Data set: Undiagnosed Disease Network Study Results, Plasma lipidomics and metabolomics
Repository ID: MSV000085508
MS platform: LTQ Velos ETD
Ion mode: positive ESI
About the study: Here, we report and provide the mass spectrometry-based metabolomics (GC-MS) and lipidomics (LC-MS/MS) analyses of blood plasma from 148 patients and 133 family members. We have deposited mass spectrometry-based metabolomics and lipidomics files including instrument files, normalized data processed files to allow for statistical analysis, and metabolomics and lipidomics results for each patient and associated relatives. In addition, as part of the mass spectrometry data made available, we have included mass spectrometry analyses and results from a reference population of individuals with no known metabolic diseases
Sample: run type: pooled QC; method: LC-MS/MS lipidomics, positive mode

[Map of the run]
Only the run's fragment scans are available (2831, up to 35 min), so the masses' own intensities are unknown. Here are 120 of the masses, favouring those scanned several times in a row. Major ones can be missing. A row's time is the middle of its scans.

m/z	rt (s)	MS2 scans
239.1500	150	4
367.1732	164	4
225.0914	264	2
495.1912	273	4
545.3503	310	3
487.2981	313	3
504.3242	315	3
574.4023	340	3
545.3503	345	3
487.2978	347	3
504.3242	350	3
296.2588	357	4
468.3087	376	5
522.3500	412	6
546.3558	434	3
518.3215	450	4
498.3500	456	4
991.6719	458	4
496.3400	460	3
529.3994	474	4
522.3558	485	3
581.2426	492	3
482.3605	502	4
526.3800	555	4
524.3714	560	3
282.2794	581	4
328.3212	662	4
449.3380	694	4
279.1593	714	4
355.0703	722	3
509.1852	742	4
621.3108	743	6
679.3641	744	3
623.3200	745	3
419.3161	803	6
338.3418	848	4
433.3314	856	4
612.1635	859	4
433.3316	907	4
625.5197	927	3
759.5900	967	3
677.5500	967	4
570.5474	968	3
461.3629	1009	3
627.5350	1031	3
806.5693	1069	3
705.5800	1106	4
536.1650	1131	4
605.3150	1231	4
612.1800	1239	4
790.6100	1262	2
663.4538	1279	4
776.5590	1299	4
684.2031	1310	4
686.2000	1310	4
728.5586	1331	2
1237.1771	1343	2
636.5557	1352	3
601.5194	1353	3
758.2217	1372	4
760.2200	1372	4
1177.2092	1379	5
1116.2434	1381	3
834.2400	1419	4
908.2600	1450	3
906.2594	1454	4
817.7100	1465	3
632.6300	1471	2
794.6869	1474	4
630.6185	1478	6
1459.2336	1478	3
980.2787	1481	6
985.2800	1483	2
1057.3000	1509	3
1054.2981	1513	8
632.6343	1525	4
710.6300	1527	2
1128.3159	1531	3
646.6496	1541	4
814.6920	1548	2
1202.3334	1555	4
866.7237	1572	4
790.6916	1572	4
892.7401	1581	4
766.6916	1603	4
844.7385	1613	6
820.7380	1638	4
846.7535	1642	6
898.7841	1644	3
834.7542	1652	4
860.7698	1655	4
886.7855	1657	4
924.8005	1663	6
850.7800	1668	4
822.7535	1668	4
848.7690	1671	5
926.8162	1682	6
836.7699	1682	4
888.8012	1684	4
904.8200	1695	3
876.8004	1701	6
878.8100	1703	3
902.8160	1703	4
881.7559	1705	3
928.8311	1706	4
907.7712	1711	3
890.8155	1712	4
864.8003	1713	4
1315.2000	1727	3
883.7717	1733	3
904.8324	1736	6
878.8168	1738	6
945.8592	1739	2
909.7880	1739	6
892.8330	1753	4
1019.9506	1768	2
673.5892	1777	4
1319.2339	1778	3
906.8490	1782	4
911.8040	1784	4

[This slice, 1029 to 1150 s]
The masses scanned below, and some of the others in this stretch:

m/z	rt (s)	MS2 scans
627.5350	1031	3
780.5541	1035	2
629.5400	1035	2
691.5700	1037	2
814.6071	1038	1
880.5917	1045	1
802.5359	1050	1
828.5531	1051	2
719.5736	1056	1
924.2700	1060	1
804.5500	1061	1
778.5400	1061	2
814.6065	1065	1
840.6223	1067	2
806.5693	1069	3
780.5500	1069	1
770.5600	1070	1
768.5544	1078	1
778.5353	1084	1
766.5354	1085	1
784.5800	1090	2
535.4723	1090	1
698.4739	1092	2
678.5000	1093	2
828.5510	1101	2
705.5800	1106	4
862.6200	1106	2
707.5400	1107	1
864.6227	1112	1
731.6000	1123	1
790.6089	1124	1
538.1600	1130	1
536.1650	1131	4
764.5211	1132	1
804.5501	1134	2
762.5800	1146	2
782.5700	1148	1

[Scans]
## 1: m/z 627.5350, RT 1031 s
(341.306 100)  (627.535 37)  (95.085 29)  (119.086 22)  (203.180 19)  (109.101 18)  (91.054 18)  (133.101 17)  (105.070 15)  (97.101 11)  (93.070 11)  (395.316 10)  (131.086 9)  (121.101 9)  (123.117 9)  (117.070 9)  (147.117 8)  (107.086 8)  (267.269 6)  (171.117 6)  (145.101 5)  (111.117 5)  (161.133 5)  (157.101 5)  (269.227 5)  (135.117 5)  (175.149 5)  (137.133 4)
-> Ion formula probably C41H71O4+.
Peak assignments:
- 627.535 precursor
- 395.316 C24H43O4+
- 341.306 C21H41O3+
- 269.227 C20H29+
- 267.269 C18H35O+
- 203.180 C15H23+
- 175.149 C13H19+
- 171.117 C13H15+
- 161.133 C12H17+
- 157.101 C12H13+
- 147.117 C11H15+
- 145.101 C11H13+
- 137.133 C10H17+
- 135.117 C10H15+
- 133.101 C10H13+
- 131.086 C10H11+
- 123.117 C9H15+
- 121.101 C9H13+
- 119.086 C9H11+
- 117.070 C9H9+
- 111.117 C8H15+
- 109.101 C8H13+
- 107.086 C8H11+
- 105.070 C8H9+
- 97.101 C7H13+
- 95.085 C7H11+
- 93.070 C7H9+
- 91.054 C7H7+

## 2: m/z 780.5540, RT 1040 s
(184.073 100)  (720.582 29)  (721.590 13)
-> Level 3: PC 36:5 | C44H78NO8P | [M+H]+.
Peak assignments:
- 184.073 C5H15NO4P+

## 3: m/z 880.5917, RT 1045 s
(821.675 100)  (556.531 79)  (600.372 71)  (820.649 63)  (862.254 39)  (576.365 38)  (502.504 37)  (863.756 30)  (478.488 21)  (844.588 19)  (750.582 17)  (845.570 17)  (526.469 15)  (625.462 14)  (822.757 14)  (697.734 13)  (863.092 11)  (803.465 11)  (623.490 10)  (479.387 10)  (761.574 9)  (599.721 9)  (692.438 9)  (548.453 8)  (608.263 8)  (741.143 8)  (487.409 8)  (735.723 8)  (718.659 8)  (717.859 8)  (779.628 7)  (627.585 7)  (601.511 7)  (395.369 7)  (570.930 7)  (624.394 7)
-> Ion formula probably C45H87NO13P+. A better scan would help confirm this.

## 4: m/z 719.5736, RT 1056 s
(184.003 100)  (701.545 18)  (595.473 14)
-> Ion formula probably C39H80N2O7P+. A better scan would help confirm this.

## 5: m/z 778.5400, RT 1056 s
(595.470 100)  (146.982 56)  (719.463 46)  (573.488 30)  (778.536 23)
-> Ion formula probably C42H78NNaO8P+.
Peak assignments:
- 778.536 precursor
- 719.463 C39H69NaO8P+ (loss of C3H9N)
- 146.982 C2H5NaO4P+

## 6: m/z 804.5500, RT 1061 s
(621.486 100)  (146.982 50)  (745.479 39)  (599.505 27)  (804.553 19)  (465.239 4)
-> Composition C44H80NNaO8P+; not identified further.
Peak assignments:
- 804.553 precursor
- 745.479 C41H71NaO8P+ (loss of C3H9N)
- 599.505 C39H67O4+
- 146.982 C2H5NaO4P+

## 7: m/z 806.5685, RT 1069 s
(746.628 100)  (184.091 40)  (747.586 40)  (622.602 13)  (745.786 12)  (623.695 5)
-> Ion formula probably C46H81NO8P+. A better scan would help confirm this. Some main peaks are unassigned, so the spectrum may be mixed.

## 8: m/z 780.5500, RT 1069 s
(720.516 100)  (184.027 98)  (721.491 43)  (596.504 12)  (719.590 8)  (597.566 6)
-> Ion formula probably C44H79NO8P+. A better scan would help confirm this. Some main peaks are unassigned, so the spectrum may be mixed.

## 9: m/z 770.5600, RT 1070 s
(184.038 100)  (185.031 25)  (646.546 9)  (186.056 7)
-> Ion formula probably C43H79NO8P+.

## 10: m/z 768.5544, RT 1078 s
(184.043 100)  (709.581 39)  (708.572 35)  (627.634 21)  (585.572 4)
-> Ion formula probably C43H79NO8P+.

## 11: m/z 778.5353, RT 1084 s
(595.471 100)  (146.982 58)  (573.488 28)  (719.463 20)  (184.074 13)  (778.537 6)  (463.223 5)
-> Ion formula probably C42H78NNaO8P+.
Peak assignments:
- 778.537 precursor
- 719.463 C39H69NaO8P+ (loss of C3H9N)
- 573.488 C37H65O4+
- 463.223 C23H37NaO6P+
- 146.982 C2H5NaO4P+

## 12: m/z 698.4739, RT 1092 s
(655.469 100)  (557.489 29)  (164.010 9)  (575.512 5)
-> Likely formula C36H70NO8P ([M+Na]+, ion C36H70NNaO8P+). A better scan would help confirm this.
Peak assignments:
- 655.469 C35H69NaO7P+ (loss of HNCO)
- 557.489 C35H66NaO3+

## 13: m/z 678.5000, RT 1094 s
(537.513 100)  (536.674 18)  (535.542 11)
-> Ion formula probably C44H69ClNO2+. A better scan would help confirm this. Some main peaks are unassigned, so the spectrum may be mixed.

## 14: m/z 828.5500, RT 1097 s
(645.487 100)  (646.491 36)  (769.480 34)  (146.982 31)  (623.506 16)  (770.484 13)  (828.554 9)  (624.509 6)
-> Composition C46H80NNaO8P+; not identified further. Likely class: Glycerophospholipids.
Peak assignments:
- 828.554 precursor
- 769.480 C43H71NaO8P+ (loss of C3H9N)
- 623.506 C41H67O4+
- 146.982 C2H5NaO4P+

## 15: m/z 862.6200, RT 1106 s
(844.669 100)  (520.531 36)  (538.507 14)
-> Composition C46H88NO13+; not identified further. A better scan would help confirm this. Some main peaks are unassigned, so the spectrum may be mixed.

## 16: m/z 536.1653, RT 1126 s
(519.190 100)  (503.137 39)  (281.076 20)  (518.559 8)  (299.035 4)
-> Reads as siloxane background ion. A better scan would help confirm this.

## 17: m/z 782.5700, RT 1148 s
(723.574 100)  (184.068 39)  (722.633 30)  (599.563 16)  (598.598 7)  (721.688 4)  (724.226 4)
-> Ion formula probably C44H81NO8P+. A better scan would help confirm this.

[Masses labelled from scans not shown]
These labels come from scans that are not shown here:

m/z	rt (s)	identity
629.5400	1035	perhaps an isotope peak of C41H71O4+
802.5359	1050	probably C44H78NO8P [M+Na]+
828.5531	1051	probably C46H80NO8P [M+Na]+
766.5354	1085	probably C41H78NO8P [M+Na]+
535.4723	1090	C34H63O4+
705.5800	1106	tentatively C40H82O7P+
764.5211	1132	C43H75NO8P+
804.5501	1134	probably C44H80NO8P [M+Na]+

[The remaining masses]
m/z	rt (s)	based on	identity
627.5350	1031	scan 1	tentatively C41H71O4+
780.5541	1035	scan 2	PC 36:5, C44H78NO8P [M+H]+
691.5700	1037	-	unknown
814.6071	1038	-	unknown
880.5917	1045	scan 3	tentatively C45H87NO13P+
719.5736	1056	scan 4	tentatively C39H80N2O7P+
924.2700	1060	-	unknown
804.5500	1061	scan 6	C44H80NNaO8P+
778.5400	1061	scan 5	tentatively C42H78NNaO8P+
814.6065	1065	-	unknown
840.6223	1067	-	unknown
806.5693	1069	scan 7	tentatively C46H81NO8P+ (the spectrum may be mixed)
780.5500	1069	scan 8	tentatively C44H79NO8P+ (the spectrum may be mixed)
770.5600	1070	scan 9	perhaps an isotope peak of C43H79NO8P+
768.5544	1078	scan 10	tentatively C43H79NO8P+
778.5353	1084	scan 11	tentatively C42H78NNaO8P+
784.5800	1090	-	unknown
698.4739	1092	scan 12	probably C36H70NO8P [M+Na]+
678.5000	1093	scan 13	tentatively C44H69ClNO2+ (the spectrum may be mixed)
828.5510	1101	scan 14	C46H80NNaO8P+
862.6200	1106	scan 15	probably C46H88NO13+ (the spectrum may be mixed)
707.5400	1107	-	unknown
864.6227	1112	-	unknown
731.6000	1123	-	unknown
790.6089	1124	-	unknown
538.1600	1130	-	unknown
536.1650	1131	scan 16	probably a siloxane background ion
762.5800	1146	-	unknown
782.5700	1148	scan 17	tentatively C44H81NO8P+